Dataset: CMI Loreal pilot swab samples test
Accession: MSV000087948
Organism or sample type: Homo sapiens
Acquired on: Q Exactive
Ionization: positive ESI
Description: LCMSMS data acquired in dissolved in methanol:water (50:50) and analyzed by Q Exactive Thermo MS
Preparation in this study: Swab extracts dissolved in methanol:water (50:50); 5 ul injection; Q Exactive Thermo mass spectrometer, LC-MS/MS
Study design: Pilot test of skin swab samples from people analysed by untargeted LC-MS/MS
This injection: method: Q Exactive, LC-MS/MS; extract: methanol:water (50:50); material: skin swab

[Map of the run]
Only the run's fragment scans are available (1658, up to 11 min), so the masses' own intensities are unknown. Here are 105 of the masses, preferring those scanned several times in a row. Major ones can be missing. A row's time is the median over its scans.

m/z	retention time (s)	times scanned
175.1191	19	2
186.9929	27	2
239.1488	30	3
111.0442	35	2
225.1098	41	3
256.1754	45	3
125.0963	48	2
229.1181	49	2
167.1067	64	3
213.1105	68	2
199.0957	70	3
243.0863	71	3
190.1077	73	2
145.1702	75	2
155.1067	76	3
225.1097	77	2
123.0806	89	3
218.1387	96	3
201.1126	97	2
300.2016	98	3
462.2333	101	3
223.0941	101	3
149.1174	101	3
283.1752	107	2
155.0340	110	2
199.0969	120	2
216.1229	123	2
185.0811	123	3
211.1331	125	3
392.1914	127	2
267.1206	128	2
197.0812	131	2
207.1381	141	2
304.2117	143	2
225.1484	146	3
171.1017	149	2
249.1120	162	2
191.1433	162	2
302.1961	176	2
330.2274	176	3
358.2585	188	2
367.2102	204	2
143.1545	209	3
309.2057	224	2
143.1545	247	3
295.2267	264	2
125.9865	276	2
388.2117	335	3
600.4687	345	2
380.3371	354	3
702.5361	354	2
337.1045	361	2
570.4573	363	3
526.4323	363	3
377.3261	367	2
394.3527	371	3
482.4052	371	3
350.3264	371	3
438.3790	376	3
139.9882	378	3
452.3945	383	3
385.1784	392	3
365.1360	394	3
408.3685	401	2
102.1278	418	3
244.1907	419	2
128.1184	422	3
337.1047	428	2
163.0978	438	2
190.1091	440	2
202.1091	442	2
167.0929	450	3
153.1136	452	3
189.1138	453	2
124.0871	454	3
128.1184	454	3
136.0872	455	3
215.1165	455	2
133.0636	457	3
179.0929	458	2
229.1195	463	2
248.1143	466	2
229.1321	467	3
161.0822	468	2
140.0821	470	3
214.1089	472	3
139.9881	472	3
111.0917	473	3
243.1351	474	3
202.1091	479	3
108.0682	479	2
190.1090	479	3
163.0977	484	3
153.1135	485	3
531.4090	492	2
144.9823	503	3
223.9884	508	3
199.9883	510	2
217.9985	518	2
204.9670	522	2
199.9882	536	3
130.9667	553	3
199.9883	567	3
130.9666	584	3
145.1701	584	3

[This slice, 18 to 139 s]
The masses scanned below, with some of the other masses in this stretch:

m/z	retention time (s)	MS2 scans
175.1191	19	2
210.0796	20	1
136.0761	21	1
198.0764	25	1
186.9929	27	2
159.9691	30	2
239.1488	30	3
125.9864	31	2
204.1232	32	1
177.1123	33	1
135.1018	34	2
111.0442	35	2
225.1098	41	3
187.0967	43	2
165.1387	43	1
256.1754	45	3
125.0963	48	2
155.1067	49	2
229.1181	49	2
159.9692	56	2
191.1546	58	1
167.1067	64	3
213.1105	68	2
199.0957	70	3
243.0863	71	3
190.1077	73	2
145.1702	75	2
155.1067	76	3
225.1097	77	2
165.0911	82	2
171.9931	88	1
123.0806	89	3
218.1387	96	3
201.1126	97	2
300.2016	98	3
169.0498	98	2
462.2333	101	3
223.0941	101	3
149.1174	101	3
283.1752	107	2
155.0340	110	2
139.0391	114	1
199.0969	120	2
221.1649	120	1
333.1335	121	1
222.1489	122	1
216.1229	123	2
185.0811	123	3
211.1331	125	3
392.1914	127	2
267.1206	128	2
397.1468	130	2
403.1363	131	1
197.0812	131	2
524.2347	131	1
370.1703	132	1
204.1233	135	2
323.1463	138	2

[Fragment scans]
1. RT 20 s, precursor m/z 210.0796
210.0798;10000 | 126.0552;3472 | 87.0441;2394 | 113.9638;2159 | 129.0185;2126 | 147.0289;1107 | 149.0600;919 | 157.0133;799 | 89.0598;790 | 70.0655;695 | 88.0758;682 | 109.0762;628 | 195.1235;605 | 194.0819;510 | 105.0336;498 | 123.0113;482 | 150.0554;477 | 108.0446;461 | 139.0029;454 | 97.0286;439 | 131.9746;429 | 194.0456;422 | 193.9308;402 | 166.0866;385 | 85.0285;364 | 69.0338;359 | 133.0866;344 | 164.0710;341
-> Best ion formula, uncertain: C7H16NO4S+. This spectrum alone may not be enough to confirm it.

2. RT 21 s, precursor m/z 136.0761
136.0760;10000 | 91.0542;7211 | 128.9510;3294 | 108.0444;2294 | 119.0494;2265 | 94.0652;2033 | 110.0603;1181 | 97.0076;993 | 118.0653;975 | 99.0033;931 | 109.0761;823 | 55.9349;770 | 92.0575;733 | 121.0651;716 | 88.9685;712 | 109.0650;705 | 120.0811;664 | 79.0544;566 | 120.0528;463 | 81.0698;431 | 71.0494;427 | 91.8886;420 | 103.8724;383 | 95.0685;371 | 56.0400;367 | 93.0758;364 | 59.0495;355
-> The ion is C8H10NO+. Possibly formed in the source.
Peaks:
  59.0495 C3H7O+
  71.0494 C4H7O+
  79.0544 C6H7+
  81.0698 C6H9+
  91.0542 C7H7+
  94.0652 C6H8N+
  108.0444 C6H6NO+
  109.0650 C7H9O+
  110.0603 C6H8NO+
  118.0653 C8H8N+
  119.0494 C8H7O+
  136.0760 C8H10NO+ precursor

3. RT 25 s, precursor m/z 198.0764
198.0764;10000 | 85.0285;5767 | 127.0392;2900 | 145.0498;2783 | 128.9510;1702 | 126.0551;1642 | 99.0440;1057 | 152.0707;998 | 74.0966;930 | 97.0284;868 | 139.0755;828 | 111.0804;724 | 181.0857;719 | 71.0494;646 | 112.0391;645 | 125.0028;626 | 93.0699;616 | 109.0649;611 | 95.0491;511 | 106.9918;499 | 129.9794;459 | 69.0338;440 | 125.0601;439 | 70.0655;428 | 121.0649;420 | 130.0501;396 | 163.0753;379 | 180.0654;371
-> C9H12NO4+ fits the precursor's mass; [M+H]+ of C9H11NO4. Structure not assigned.
Peaks:
  69.0338 C4H5O+
  70.0655 C4H8N+
  71.0494 C4H7O+
  85.0285 C4H5O2+
  93.0699 C7H9+
  95.0491 C6H7O+
  97.0284 C5H5O2+
  99.0440 C5H7O2+
  109.0649 C7H9O+
  111.0804 C7H11O+
  112.0391 C5H6NO2+
  121.0649 C8H9O+
  125.0601 C7H9O2+
  126.0551 C6H8NO2+
  127.0392 C6H7O3+
  130.0501 C5H8NO3+
  139.0755 C8H11O2+
  145.0498 C6H9O4+
  152.0707 C8H10NO2+
  180.0654 C9H10NO3+
  198.0764 C9H12NO4+ precursor

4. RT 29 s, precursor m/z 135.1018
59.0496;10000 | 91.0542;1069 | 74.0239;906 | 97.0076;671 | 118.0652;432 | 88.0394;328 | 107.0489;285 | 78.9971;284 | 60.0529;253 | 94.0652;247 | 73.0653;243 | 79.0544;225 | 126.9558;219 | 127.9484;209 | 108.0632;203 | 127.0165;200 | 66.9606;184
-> C6H15O3+; most likely C6H14O3 as [M+H]+. No structure assigned. Likely class: Organooxygen compounds.
Peaks:
  59.0496 C3H7O+

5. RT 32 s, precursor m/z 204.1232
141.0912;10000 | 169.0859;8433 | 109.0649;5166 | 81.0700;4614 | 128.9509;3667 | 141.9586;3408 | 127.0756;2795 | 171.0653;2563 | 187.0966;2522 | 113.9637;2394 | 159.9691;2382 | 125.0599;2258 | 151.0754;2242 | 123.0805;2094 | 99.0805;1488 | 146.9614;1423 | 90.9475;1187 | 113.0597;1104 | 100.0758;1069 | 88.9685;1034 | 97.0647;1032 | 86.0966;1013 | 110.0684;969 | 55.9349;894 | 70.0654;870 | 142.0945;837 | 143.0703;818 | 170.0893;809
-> C9H18NO4+; most likely C9H14O4 as [M+NH4]+. No structure assigned.
Peaks:
  81.0700 C6H9+
  97.0647 C6H9O+
  99.0805 C6H11O+
  109.0649 C7H9O+
  113.0597 C6H9O2+
  123.0805 C8H11O+
  125.0599 C7H9O2+
  127.0756 C7H11O2+
  141.0912 C8H13O2+
  143.0703 C7H11O3+
  151.0754 C9H11O2+
  169.0859 C9H13O3+
  187.0966 C9H15O4+

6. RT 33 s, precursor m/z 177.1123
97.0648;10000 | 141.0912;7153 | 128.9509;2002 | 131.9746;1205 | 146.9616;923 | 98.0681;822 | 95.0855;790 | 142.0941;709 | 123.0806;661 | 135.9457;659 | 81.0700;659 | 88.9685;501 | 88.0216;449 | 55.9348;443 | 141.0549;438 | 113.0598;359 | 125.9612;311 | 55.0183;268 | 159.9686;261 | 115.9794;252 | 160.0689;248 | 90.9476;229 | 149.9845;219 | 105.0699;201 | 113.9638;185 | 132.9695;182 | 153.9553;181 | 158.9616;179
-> C8H17O4+; most likely C8H16O4 as [M+H]+. No structure assigned.
Peaks:
  81.0700 C6H9+
  95.0855 C7H11+
  97.0648 C6H9O+
  123.0806 C8H11O+
  141.0912 C8H13O2+
Ranked candidates for C8H16O4 [M+H]+:
  CC(O)C1(O)CCC(O)OC1C (in silico) 0.18
  2,3-Dihydropyrenophorolic acid, CC(O)CCC(O)CCC(=O)O 0.04
  something else 0.78

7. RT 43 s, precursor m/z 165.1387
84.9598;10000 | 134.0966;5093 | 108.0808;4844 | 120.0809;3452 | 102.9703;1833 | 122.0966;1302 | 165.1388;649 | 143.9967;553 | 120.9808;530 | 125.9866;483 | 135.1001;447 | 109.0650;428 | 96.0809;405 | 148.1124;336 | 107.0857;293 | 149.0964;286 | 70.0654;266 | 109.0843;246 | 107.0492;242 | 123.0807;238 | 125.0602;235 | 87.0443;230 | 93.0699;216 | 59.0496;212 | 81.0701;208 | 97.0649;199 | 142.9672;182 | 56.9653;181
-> C10H17N2+; most likely C10H16N2 as [M+H]+. No structure assigned.
Peaks:
  96.0809 C6H10N+
  108.0808 C7H10N+
  120.0809 C8H10N+
  122.0966 C8H12N+
  134.0966 C9H12N+
  165.1388 C10H17N2+ precursor
Ranked candidates for C10H16N2 [M+H]+:
  5-(1-methylpyrrolidin-3-yl)-3,4-dihydropyridine, CN1CCC(C2=CN=CCC2)C1 0.04
  3-(3,5-dimethyl-4-pyridinyl)propan-1-amine, Cc1cncc(C)c1CCCN 0.03
  1,5-dimethyl-4,6,7,8-tetrahydropyrrolo[3,2-c]azepine, CN1CCCc2c(ccn2C)C1 0.03
  something else 0.90

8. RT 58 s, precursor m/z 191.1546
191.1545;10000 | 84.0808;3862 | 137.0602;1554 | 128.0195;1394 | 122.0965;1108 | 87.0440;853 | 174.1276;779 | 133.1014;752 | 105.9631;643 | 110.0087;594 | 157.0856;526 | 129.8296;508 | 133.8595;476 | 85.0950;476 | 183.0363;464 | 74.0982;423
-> Precursor loses NH3 to 174.1276. Small ions: 174.1276 C12H16N+, 133.1014 C10H13+, 122.0965 C8H12N+, 84.0808 C5H10N+. Possible markers: 84.0808 (lysine or pipecolate immonium).

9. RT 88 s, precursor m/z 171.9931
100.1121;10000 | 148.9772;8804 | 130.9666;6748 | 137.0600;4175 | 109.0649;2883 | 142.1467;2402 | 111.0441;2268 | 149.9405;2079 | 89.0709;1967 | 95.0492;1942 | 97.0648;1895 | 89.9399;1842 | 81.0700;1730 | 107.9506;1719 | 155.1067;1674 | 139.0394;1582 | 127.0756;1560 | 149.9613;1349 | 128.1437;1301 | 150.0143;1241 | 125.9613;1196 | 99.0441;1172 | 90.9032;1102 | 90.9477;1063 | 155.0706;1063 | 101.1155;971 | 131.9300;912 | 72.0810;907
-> Probably not a sample metabolite as such: iron adduct ion, FeC4H8N2O2+.

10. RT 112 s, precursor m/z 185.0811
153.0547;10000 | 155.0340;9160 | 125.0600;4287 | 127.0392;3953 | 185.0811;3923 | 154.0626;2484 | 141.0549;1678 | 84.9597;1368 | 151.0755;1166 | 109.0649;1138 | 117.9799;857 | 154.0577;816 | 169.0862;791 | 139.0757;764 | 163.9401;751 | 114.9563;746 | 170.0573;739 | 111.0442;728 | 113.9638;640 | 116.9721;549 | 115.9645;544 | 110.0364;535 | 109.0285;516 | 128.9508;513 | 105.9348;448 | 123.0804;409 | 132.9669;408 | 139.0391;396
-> C9H13O4+; most likely C9H12O4 as [M+H]+. No structure assigned.
Peaks:
  109.0285 C6H5O2+
  109.0649 C7H9O+
  111.0442 C6H7O2+
  123.0804 C8H11O+
  125.0600 C7H9O2+
  127.0392 C6H7O3+
  139.0757 C8H11O2+
  141.0549 C7H9O3+
  153.0547 C8H9O3+
  154.0626 C8H10O3+•
  155.0340 C7H7O4+
  185.0811 C9H13O4+ precursor
Ranked candidates for C9H12O4 [M+H]+:
  3,4,5-Trimethoxyphenol, COc1cc(O)cc(OC)c1OC 0.26
  2,4,5-trimethoxyphenol, COc1cc(OC)c(OC)cc1O 0.14
  2,4,6-Trimethoxyphenol, COc1cc(OC)c(O)c(OC)c1 0.03
  something else 0.57

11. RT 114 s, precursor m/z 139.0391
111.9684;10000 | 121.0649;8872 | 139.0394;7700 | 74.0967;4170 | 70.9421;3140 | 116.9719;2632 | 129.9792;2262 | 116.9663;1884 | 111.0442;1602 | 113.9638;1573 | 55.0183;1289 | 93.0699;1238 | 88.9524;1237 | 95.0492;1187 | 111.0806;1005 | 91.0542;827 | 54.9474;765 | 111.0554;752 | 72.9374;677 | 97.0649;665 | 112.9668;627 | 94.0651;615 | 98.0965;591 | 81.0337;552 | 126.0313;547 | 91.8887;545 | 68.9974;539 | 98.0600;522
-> Best ion formula, uncertain: C7H7O3+. This spectrum alone may not be enough to confirm it. Some main peaks are unassigned, so the spectrum may be mixed.

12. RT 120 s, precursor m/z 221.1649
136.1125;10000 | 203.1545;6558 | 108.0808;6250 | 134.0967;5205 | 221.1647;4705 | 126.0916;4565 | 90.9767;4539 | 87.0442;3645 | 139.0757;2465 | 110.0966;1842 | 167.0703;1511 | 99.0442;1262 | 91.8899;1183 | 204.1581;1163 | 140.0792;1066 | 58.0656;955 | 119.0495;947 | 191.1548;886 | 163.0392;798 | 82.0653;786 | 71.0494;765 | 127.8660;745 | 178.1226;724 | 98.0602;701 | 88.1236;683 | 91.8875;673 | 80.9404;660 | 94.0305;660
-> C13H21N2O+; most likely C13H20N2O as [M+H]+. No structure assigned.
Peaks:
  58.0656 C3H8N+
  71.0494 C4H7O+
  82.0653 C5H8N+
  98.0602 C5H8NO+
  108.0808 C7H10N+
  110.0966 C7H12N+
  119.0495 C8H7O+
  126.0916 C7H12NO+
  134.0967 C9H12N+
  136.1125 C9H14N+
  178.1226 C11H16NO+
  191.1548 C12H19N2+
  203.1545 C13H19N2+
  221.1647 C13H21N2O+ precursor

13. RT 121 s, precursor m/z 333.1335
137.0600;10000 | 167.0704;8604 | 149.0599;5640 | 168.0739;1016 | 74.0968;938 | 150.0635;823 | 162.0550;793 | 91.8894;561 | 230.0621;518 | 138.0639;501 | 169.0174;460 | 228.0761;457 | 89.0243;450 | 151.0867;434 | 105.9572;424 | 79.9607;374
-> The ion is C18H21O6+. A better scan would help confirm this.
Peaks:
  89.0243 C3H5O3+
  137.0600 C8H9O2+
  149.0599 C9H9O2+
  167.0704 C9H11O3+

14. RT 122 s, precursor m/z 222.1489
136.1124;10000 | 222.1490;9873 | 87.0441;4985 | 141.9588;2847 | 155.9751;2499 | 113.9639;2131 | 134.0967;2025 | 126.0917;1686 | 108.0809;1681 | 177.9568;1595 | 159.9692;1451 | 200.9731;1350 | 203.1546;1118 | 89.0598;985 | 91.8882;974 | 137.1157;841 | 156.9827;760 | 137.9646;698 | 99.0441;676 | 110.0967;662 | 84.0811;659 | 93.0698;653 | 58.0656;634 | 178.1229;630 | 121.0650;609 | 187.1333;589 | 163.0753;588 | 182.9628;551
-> The ion is C13H20NO2+.
Peaks:
  58.0656 C3H8N+
  84.0811 C5H10N+
  87.0441 C4H7O2+
  93.0698 C7H9+
  99.0441 C5H7O2+
  108.0809 C7H10N+
  110.0967 C7H12N+
  121.0650 C8H9O+
  126.0917 C7H12NO+
  134.0967 C9H12N+
  136.1124 C9H14N+
  163.0753 C10H11O2+
  178.1229 C11H16NO+
  222.1490 C13H20NO2+ precursor

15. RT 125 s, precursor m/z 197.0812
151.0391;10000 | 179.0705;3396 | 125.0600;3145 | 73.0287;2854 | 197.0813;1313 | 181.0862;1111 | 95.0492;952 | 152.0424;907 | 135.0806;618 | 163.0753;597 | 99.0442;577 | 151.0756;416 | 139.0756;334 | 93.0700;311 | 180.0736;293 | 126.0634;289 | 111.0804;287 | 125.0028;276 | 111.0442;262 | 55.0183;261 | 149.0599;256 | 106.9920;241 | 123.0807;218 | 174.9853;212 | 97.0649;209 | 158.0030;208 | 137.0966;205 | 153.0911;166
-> The ion is C10H13O4+. Likely class: Organooxygen compounds.
Peaks:
  73.0287 C3H5O2+
  95.0492 C6H7O+
  99.0442 C5H7O2+
  125.0600 C7H9O2+
  135.0806 C9H11O+
  151.0391 C8H7O3+
  151.0756 C9H11O2+
  179.0705 C10H11O3+
  197.0813 C10H13O4+ precursor

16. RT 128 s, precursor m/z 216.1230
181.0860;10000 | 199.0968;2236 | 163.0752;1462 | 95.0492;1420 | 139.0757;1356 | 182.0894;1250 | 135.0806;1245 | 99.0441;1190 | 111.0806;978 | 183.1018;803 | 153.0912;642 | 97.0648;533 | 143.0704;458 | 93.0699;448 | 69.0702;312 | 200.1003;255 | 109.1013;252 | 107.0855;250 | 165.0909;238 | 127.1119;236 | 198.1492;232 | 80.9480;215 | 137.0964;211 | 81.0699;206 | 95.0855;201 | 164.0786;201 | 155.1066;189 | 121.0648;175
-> C10H18NO4+; most likely C10H14O4 as [M+NH4]+. No structure assigned.
Peaks:
  93.0699 C7H9+
  95.0492 C6H7O+
  97.0648 C6H9O+
  99.0441 C5H7O2+
  111.0806 C7H11O+
  135.0806 C9H11O+
  139.0757 C8H11O2+
  143.0704 C7H11O3+
  153.0912 C9H13O2+
  163.0752 C10H11O2+
  181.0860 C10H13O3+
  199.0968 C10H15O4+
Ranked candidates for C10H14O4 [M+NH4]+:
  1-(2-methyl-5-oxooxolan-2-yl)pentane-1,4-dione, CC(=O)CCC(=O)C1(C)CCC(=O)O1 0.16
  5-methyl-5-[(5-oxooxolan-2-yl)methyl]oxolan-2-one, CC1(CC2CCC(=O)O2)CCC(=O)O1 0.03
  something else 0.81

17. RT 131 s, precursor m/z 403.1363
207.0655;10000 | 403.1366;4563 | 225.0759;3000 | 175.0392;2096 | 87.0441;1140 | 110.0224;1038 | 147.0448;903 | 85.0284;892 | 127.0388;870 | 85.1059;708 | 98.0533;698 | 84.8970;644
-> Small ions: 127.0388 C6H7O3+, 87.0441 C4H7O2+, 85.0284 C4H5O2+. Tentative formulas, best first: C19H22F3O6+, score 0.08.

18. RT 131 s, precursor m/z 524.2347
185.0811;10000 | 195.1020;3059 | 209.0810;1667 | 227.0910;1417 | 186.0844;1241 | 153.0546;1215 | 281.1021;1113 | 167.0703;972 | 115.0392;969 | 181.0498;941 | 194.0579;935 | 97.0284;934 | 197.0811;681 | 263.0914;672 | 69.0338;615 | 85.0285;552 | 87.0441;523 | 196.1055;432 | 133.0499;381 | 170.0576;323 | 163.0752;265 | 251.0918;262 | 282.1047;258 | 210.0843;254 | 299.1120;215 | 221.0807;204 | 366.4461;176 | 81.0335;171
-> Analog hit: Kelampayoside A | COc1cc(OC2OC(COC3OCC(O)(CO)C3O)C(O)C(O)C2O)cc(OC)c1OC | [M+NH4]+ | delta +28.0313 | +C2H4. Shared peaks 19, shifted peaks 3. Likely C22H34O13, observed as [M+NH4]+. The scaffold is a hypothesis.
Peaks:
  69.0338 C4H5O+
  85.0285 C4H5O2+
  87.0441 C4H7O2+
  97.0284 C5H5O2+
  115.0392 C5H7O3+
  133.0499 C5H9O4+
  153.0546 C8H9O3+
  167.0703 C9H11O3+
  185.0811 C9H13O4+
  195.1020 C11H15O3+
  197.0811 C10H13O4+
  209.0810 C11H13O4+
  221.0807 C12H13O4+
  227.0910 C11H15O5+
  251.0918 C13H15O5+
  263.0914 C14H15O5+
  281.1021 C14H17O6+
  299.1120 C14H19O7+

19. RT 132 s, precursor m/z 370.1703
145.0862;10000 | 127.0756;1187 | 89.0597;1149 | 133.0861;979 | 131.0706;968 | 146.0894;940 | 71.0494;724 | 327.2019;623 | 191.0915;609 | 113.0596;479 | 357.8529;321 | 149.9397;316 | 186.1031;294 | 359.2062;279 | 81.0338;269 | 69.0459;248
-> C14H28NO10+; most likely C14H24O10 as [M+NH4]+. No structure assigned. Likely class: Fatty Acyls.
Peaks:
  71.0494 C4H7O+
  89.0597 C4H9O2+
  113.0596 C6H9O2+
  127.0756 C7H11O2+
  131.0706 C6H11O3+
  133.0861 C6H13O3+
  145.0862 C7H13O3+
  191.0915 C8H15O5+

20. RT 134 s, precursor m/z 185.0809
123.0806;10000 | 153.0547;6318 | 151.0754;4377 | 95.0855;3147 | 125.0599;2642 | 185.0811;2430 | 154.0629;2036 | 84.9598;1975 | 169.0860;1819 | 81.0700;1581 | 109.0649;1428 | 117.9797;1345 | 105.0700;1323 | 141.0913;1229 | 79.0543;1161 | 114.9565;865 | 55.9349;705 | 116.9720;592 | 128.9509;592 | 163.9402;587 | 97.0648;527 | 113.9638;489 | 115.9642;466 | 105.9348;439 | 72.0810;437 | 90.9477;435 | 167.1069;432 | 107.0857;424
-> The ion is C9H13O4+. Possibly formed in the source.
Peaks:
  79.0543 C6H7+
  81.0700 C6H9+
  95.0855 C7H11+
  97.0648 C6H9O+
  105.0700 C8H9+
  107.0857 C8H11+
  109.0649 C7H9O+
  123.0806 C8H11O+
  125.0599 C7H9O2+
  141.0913 C8H13O2+
  153.0547 C8H9O3+
  154.0629 C8H10O3+•
  185.0811 C9H13O4+ precursor

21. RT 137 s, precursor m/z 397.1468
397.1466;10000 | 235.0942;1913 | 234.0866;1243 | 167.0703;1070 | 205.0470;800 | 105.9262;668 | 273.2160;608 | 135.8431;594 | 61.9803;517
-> Best ion formula, uncertain: C17H26NaO9+.
Peaks:
  167.0703 C9H11O3+
  205.0470 C9H10NaO4+
  234.0866 C11H15NaO4+•
  235.0942 C11H16NaO4+
  397.1466 C17H26NaO9+ precursor
Ranked candidates for C17H26O9 [M+Na]+:
  Dihydrosyringin, COc1cc(CCCO)cc(OC)c1OC1OC(CO)C(O)C(O)C1O 0.14
  COc1cc(CCCO)cc(CO)c1OC1OC(CO)C(O)C(O)C1O 0.03
  something else 0.83

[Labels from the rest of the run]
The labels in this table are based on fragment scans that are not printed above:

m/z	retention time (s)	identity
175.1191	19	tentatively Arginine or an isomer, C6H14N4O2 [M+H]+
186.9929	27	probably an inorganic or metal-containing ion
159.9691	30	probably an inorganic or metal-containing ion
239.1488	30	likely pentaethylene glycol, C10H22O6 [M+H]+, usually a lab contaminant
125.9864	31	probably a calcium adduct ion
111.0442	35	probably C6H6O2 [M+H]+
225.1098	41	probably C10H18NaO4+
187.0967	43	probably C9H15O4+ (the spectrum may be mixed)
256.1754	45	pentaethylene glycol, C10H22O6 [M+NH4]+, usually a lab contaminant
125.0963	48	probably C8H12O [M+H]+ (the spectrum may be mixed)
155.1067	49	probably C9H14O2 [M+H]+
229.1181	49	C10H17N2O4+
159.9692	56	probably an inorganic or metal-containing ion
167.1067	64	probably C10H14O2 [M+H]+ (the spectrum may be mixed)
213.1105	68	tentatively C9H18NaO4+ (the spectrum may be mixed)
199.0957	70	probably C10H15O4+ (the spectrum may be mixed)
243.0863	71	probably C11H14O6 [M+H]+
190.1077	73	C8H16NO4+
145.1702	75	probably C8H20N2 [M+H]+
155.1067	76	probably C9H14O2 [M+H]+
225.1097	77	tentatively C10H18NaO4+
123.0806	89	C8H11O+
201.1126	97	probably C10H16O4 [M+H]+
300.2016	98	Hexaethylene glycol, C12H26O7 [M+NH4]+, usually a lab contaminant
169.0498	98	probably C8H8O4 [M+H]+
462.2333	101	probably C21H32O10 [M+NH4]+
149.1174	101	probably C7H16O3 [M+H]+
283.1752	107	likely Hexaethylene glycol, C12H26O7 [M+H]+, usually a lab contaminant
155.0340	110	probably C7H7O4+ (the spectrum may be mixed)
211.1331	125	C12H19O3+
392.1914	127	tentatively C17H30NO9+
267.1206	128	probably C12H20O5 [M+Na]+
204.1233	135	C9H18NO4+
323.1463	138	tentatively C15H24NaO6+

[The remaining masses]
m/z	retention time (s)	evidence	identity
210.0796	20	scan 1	tentatively C7H16NO4S+
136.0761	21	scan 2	C8H10NO+
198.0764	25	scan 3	probably C9H11NO4 [M+H]+
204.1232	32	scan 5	probably C9H14O4 [M+NH4]+
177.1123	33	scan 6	probably C8H16O4 [M+H]+
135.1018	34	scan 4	probably C6H14O3 [M+H]+
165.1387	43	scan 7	probably C10H16N2 [M+H]+
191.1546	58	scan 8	not assigned
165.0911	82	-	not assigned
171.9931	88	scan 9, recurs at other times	probably an iron adduct ion (perhaps background, or a peak's tail)
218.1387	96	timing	probably [M+NH4]+ of the molecule that gives 201.1126 (C10H16O4)
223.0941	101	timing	probably [M+Na]+ of the molecule that gives 201.1126 (C10H16O4)
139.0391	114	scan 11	tentatively C7H7O3+ (the spectrum may be mixed)
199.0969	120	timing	probably [M+H]+ of the molecule that gives 216.1229 (C10H14O4)
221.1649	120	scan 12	probably C13H20N2O [M+H]+
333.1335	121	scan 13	probably C18H21O6+
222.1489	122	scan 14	C13H20NO2+
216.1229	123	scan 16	probably C10H14O4 [M+NH4]+
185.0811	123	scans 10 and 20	probably C9H12O4 [M+H]+
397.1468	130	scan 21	tentatively C17H26NaO9+
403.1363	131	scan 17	not assigned
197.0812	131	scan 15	C10H13O4+
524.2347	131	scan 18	probably C22H34O13 [M+NH4]+
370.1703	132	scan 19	probably C14H24O10 [M+NH4]+

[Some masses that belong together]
- At 97 s, 3 masses probably come from one molecule, C10H16O4: 201.1126 [M+H]+, 223.0941 [M+Na]+ and 218.1387 [M+NH4]+.
- At 123 s, 2 masses probably come from one molecule, C10H14O4: 216.1229 [M+NH4]+ and 199.0969 [M+H]+.